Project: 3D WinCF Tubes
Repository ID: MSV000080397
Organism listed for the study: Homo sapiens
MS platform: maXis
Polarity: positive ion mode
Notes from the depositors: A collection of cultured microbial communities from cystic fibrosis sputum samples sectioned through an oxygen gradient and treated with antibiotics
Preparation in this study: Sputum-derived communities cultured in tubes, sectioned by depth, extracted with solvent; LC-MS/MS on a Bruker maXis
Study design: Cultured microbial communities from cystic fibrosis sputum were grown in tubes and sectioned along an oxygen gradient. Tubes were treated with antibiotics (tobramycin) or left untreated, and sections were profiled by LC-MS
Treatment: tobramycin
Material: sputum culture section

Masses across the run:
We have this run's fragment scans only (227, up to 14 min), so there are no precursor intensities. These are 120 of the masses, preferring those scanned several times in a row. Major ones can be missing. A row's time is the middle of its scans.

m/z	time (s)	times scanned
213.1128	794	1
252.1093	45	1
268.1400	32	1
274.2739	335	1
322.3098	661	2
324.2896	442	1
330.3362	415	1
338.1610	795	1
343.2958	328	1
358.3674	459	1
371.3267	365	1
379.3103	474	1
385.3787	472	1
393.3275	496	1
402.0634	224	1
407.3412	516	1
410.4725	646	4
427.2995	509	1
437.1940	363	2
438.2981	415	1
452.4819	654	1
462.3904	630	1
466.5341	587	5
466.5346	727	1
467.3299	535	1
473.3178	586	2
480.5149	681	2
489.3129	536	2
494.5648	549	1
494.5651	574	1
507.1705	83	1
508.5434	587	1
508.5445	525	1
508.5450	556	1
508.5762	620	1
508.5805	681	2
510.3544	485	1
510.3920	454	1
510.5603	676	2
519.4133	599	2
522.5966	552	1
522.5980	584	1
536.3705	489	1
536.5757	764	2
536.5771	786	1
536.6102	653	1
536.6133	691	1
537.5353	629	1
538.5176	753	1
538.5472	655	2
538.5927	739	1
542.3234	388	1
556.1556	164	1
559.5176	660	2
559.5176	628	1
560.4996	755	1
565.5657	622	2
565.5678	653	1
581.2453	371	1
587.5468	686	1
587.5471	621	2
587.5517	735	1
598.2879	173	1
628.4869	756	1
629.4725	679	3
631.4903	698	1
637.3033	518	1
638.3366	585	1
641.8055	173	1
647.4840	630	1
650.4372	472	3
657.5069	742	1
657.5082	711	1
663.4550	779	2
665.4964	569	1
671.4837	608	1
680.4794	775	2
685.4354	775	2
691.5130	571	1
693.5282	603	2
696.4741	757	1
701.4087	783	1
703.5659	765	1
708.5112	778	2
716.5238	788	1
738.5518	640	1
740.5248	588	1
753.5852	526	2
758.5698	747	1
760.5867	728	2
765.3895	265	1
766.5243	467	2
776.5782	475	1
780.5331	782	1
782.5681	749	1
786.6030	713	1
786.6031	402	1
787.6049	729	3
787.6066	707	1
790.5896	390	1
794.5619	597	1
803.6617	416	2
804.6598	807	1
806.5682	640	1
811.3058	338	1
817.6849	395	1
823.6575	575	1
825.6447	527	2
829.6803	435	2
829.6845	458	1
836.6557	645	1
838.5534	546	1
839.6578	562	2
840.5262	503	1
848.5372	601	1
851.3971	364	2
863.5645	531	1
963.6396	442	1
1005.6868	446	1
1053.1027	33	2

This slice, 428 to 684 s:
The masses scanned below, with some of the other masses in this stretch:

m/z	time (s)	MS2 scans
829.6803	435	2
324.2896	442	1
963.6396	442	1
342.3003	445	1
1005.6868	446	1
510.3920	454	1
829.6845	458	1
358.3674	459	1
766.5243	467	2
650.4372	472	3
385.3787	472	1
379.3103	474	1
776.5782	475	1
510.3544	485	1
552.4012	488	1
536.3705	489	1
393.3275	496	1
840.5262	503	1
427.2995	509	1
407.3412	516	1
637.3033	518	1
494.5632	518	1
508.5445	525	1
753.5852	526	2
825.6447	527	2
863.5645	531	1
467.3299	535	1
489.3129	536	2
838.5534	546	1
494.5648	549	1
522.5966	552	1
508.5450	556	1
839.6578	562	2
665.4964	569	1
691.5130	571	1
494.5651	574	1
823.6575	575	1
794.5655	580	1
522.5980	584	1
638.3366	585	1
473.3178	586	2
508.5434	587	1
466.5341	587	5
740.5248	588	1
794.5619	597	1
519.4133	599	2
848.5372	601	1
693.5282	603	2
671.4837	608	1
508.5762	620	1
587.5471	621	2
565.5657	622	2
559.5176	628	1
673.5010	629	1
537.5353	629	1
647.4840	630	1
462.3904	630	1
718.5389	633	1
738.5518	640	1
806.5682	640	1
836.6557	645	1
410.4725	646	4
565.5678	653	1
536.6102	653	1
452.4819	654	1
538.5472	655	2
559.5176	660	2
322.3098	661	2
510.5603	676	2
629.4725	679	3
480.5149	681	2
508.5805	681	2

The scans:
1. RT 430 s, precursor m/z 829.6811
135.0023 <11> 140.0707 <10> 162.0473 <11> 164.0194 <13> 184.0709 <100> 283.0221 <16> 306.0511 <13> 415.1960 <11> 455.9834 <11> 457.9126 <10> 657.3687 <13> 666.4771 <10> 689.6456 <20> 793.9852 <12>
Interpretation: Ion formula probably C47H94N2O7P+. A better scan would help confirm this. Confidence 0.72.
Assigned peaks: m/z 140.0707 C7H10NO2+

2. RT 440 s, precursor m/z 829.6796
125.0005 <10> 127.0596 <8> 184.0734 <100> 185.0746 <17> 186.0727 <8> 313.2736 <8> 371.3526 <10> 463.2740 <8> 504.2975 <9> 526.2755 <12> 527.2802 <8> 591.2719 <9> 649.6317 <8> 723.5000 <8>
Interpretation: Ion formula probably C47H94N2O7P+. Confidence 0.74.
Assigned peaks: m/z 125.0005 C2H6O4P+

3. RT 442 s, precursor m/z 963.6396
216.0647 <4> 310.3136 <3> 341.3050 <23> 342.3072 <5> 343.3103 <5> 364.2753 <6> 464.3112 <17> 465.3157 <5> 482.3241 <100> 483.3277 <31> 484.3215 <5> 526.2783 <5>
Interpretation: Ion formula probably C46H97N2O14P2+. A better scan would help confirm this. Confidence 0.69.
Assigned peaks: m/z 216.0647 C12H10NO3+

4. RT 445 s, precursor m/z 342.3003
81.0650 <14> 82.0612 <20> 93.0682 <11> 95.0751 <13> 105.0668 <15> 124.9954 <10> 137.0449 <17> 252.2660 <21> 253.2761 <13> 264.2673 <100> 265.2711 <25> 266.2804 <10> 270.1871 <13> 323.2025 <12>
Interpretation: Tentatively the lipid Cer 20:1;O2 (C20H39NO3, [M+H]+).

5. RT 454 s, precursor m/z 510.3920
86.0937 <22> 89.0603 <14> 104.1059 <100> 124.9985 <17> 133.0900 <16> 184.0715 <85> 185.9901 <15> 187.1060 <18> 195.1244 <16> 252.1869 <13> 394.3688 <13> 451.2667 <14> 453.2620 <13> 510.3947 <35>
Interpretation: Tentatively the lipid LPC O-18:0 (C26H56NO6P, [M+H]+). Confidence 0.57.
Assigned peaks: m/z 510.3947 C26H57NO6P+ (precursor) | m/z 394.3688 C25H48NO2+ | m/z 124.9985 C2H6O4P+ | m/z 104.1059 C5H14NO+

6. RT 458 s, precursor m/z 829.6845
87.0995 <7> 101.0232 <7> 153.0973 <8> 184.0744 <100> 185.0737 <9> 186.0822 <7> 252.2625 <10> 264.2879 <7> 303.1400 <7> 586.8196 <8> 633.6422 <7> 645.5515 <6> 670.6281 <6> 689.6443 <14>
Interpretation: Ion formula probably C47H94N2O7P+. A better scan would help confirm this. Confidence 0.77.
Assigned peaks: m/z 101.0232 C4H5O3+

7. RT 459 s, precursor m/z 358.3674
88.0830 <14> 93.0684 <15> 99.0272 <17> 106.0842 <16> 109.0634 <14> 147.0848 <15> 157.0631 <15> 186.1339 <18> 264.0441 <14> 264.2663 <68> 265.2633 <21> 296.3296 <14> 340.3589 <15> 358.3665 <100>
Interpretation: Ion formula probably C22H48NO2+. Some main peaks are unassigned, so the spectrum may be mixed.

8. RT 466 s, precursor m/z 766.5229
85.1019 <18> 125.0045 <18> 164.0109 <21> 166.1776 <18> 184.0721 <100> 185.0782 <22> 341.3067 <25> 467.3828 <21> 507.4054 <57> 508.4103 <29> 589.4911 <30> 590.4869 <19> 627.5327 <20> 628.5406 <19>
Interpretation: Precursor loses C6H8O6 to 590.4869. Low-mass fragments fit 85.1019 C6H13+.

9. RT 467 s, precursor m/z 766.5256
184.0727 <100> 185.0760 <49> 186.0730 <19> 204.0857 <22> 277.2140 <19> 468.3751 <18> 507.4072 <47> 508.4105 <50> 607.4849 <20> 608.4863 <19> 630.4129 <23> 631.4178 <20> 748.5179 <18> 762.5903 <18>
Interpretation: Unknown.

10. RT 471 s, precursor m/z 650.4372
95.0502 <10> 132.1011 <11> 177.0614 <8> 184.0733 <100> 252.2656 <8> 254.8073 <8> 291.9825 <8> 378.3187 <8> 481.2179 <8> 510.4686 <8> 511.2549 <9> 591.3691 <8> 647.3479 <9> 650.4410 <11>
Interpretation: Probably PC 25:1;O, C33H64NO9P, as [M+H]+. Confidence 0.74.
Assigned peaks: m/z 650.4410 C33H65NO9P+ (precursor) | m/z 378.3187 C20H44NO5+ | m/z 252.2656 C17H34N+ | m/z 132.1011 C6H14NO2+ | m/z 95.0502 C6H7O+

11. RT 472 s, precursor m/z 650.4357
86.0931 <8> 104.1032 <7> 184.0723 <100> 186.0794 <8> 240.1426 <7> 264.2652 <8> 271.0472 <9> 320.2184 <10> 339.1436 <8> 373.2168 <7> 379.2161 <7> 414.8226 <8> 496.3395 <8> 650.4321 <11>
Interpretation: Probably PC 25:1;O, C33H64NO9P, as [M+H]+. A better scan would help confirm this. Confidence 0.70.
Assigned peaks: m/z 650.4321 C33H65NO9P+ (precursor) | m/z 496.3395 C24H51NO7P+ | m/z 240.1426 C9H22NO6+

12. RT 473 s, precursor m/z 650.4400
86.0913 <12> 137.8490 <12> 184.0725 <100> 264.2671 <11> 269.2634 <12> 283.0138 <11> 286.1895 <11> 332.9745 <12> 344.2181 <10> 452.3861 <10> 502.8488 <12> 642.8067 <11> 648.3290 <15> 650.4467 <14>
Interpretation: Probably PC 25:1;O, C33H64NO9P, as [M+H]+. Confidence 0.74.
Assigned peaks: m/z 264.2671 C18H34N+

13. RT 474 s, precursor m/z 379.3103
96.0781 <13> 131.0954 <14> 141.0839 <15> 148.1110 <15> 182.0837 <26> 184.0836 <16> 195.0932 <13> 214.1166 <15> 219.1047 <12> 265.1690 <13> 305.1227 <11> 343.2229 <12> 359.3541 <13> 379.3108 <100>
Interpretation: Ion formula probably C24H40N2Na+. A better scan would help confirm this.

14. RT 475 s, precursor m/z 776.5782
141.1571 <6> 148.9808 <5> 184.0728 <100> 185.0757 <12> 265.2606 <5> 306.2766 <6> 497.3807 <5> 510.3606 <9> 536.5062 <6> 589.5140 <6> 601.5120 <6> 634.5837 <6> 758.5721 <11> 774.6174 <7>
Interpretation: C42H83NO9P+; most likely C42H82NO9P as [M+H]+. No structure assigned. Confidence 0.70.
Assigned peaks: m/z 758.5721 C42H81NO8P+ | m/z 589.5140 C38H69O4+ | m/z 497.3807 C29H53O6+ | m/z 306.2766 C20H36NO+

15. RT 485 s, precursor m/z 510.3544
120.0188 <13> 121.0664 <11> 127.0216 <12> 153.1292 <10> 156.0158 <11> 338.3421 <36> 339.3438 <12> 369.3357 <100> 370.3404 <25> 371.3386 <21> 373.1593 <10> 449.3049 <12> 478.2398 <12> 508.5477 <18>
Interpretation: Ion formula probably C25H53NO7P+. Confidence 0.81. Class: Glycerophospholipids.
Assigned peaks: m/z 449.3049 C23H46O6P+ | m/z 369.3357 C23H45O3+ | m/z 338.3421 C22H44NO+

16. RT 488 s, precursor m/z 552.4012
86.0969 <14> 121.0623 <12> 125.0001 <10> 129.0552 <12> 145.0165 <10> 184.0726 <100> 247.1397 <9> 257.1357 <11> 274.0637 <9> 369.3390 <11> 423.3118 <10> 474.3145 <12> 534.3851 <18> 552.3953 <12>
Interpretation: Tentatively the lipid LPC 20:0 (C28H58NO7P, [M+H]+). Confidence 0.54.
Assigned peaks: m/z 552.3953 C28H59NO7P+ (precursor) | m/z 129.0552 C6H9O3+ | m/z 125.0001 C2H6O4P+ | m/z 86.0969 C5H12N+

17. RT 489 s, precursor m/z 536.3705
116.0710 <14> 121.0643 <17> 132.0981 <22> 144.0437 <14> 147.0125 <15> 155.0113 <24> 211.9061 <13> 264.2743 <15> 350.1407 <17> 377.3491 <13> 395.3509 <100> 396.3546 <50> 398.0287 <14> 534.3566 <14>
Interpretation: Ion formula probably C27H55NO7P+.

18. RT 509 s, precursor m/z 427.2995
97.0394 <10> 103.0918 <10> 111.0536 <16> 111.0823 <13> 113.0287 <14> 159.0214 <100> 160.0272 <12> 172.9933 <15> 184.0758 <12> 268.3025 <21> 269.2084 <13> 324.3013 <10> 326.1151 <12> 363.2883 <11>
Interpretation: Low-mass fragments fit 97.0394 C4H5N2O+.

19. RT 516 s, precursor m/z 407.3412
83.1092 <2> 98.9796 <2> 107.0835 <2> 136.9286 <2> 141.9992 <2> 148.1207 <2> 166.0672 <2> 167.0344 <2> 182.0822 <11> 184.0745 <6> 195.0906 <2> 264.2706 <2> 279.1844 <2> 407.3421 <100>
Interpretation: Unassigned.

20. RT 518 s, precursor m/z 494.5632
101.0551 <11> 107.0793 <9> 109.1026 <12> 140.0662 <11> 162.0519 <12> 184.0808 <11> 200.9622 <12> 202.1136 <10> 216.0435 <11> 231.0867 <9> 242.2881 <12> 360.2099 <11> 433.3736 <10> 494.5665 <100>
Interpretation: Ion formula probably C34H72N+. A better scan would help confirm this.

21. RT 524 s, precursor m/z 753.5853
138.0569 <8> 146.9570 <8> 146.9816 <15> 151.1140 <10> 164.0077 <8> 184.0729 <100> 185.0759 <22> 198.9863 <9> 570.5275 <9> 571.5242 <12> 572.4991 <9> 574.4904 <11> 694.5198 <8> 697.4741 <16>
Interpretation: Tentatively the lipid SM 38:4;O2 (C43H81N2O6P, [M+H]+). Confidence 0.57.
Assigned peaks: m/z 694.5198 C40H73NO6P+

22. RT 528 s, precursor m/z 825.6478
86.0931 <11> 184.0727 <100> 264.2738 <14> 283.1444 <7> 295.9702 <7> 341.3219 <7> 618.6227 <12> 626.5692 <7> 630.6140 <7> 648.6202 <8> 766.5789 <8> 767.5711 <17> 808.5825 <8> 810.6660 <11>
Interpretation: C47H90N2O7P+; most likely C47H86NO7P as [M+NH4]+. No structure assigned. Confidence 0.74.
Assigned peaks: m/z 767.5711 C43H80N2O7P+ | m/z 630.6140 C42H80NO2+ | m/z 341.3219 C25H41+

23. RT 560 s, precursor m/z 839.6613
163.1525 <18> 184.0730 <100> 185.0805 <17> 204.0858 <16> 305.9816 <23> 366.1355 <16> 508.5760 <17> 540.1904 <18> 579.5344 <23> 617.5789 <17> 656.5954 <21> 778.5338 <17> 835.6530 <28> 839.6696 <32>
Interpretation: Ion formula probably C48H92N2O7P+. A better scan would help confirm this.

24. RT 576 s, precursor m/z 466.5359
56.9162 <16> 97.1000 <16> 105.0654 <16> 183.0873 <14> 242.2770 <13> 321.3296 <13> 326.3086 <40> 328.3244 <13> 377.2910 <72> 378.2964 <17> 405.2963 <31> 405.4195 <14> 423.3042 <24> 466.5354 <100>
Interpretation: Ion formula probably C32H68N+. A better scan would help confirm this. Some main peaks are unassigned, so the spectrum may be mixed.

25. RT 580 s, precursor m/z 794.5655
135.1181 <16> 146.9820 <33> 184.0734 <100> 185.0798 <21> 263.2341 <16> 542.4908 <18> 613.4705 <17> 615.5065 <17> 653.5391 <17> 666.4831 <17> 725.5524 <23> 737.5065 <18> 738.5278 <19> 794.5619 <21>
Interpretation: Ion formula probably C45H81NO8P+. Confidence 0.74.
Assigned peaks: m/z 794.5619 C45H81NO8P+ (precursor) | m/z 737.5065 C42H74O8P+ | m/z 666.4831 C38H69NO6P+ | m/z 542.4908 C36H64NO2+ | m/z 263.2341 C18H31O+

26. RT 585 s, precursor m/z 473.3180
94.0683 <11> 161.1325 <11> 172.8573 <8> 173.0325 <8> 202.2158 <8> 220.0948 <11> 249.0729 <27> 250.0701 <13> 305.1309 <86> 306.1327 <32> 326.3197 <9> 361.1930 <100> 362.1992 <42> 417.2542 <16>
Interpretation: C29H46O3P+; most likely C29H45O3P as [M+H]+. No structure assigned. Confidence 0.89.
Assigned peaks: m/z 417.2542 C25H38O3P+ | m/z 361.1930 C21H30O3P+ | m/z 305.1309 C17H22O3P+ | m/z 161.1325 C12H17+
Possible structures for C29H45O3P [M+H]+ (probability): CC(C)(C)c1ccc(OP(C)(=O)Oc2ccc(C(C)(C)C)cc2C(C)(C)C)c(C(C)(C)C)c1, p=0.25 | bis(2,4-ditert-butylphenyl) methyl phosphite, COP(Oc1ccc(C(C)(C)C)cc1C(C)(C)C)Oc1ccc(C(C)(C)C)cc1C(C)(C)C, p=0.14 | Cc1cc(C(C)(C)C)c(OP(O)Oc2ccc(C(C)(C)C)cc2C(C)(C)C)c(C(C)(C)C)c1, p=0.11 | other, p=0.50

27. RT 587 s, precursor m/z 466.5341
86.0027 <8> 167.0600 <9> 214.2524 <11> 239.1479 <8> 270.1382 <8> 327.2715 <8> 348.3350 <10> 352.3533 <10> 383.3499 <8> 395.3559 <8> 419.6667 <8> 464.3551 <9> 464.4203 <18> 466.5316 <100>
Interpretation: Ion formula probably C32H68N+.

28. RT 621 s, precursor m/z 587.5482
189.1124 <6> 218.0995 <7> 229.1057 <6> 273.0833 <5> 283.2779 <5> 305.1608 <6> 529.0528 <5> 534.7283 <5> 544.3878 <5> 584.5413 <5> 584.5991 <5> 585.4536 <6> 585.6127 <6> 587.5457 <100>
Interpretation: The ion is C36H72N2NaO2+. Another ion of the same compound would help confirm this.

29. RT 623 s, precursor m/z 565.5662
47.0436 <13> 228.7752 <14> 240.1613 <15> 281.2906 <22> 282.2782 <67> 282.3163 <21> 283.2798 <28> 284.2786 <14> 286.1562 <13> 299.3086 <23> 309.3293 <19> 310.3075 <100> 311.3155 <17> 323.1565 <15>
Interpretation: Ion formula probably C36H73N2O2+.

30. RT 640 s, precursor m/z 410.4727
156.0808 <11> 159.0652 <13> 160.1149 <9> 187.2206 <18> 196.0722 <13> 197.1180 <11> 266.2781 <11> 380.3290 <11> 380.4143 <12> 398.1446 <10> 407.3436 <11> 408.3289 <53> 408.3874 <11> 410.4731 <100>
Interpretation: Ion formula probably C28H60N+. A better scan would help confirm this. Some main peaks are unassigned, so the spectrum may be mixed.

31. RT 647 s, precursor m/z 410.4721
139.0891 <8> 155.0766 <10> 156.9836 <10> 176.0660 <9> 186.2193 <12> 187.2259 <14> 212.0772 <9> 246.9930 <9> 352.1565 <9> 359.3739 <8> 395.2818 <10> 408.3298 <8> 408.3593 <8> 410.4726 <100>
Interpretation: Ion formula probably C28H60N+. A better scan would help confirm this.

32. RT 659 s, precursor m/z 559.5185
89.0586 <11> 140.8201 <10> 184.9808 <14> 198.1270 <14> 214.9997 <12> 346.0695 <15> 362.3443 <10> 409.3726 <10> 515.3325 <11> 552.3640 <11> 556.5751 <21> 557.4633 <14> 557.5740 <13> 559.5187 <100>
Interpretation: Ion formula probably C34H68N2NaO2+. Another ion of the same compound would help confirm this.

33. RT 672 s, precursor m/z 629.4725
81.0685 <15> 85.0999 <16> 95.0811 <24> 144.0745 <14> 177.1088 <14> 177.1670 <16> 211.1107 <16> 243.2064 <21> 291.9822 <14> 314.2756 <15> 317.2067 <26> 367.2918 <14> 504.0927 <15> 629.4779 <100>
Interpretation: Ion formula probably C37H66NaO6+. Another ion of the same compound would help confirm this.

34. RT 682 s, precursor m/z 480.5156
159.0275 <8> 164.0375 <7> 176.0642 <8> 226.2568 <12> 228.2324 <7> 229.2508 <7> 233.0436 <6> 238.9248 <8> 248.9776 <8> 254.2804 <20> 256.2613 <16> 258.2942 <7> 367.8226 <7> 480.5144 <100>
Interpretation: Ion formula probably C32H66NO+. A better scan would help confirm this.

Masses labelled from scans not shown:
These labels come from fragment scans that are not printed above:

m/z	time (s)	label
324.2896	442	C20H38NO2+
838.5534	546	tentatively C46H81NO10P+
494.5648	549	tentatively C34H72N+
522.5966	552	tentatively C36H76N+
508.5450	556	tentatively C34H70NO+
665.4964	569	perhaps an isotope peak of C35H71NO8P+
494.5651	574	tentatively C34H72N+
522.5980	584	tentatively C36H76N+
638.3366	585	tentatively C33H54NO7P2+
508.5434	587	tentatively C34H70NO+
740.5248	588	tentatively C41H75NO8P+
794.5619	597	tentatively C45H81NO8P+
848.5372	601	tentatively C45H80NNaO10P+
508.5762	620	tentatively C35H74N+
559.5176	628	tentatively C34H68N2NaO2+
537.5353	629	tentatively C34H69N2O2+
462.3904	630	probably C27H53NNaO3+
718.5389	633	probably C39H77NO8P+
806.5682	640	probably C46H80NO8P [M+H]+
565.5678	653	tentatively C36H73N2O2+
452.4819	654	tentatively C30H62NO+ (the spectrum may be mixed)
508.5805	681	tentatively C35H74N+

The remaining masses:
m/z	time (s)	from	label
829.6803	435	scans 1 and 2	tentatively C47H94N2O7P+
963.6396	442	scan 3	tentatively C46H97N2O14P2+
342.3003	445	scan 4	tentatively Cer 20:1;O2, C20H39NO3 [M+H]+
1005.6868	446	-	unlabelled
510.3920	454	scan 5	tentatively LPC O-18:0, C26H56NO6P [M+H]+
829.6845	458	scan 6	tentatively C47H94N2O7P+
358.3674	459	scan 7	tentatively C22H48NO2+ (the spectrum may be mixed)
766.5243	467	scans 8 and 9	unlabelled
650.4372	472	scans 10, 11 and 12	likely PC 25:1;O, C33H64NO9P [M+H]+
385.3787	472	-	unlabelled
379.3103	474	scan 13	tentatively C24H40N2Na+
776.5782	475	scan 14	probably C42H82NO9P [M+H]+
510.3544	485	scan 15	tentatively C25H53NO7P+
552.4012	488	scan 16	tentatively LPC 20:0, C28H58NO7P [M+H]+
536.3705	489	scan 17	tentatively C27H55NO7P+
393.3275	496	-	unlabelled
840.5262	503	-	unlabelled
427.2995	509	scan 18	unlabelled
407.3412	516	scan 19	unlabelled
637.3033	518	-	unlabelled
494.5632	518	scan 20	tentatively C34H72N+
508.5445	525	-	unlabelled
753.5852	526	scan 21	tentatively SM 38:4;O2, C43H81N2O6P [M+H]+
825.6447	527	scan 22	probably C47H86NO7P [M+NH4]+
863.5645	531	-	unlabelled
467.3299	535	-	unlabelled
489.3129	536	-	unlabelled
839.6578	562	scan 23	tentatively C48H92N2O7P+
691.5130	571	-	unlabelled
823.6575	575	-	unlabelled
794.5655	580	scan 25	tentatively C45H81NO8P+
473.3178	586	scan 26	probably C29H45O3P [M+H]+
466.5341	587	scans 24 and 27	tentatively C32H68N+ (the spectrum may be mixed)
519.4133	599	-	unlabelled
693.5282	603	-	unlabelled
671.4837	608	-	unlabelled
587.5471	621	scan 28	probably C36H72N2NaO2+
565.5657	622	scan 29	tentatively C36H73N2O2+
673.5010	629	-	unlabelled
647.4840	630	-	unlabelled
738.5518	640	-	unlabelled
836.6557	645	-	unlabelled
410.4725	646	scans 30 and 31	tentatively C28H60N+ (the spectrum may be mixed)
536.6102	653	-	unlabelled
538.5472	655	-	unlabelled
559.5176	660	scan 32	tentatively C34H68N2NaO2+
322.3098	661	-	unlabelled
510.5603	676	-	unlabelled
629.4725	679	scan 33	tentatively C37H66NaO6+
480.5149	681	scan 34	tentatively C32H66NO+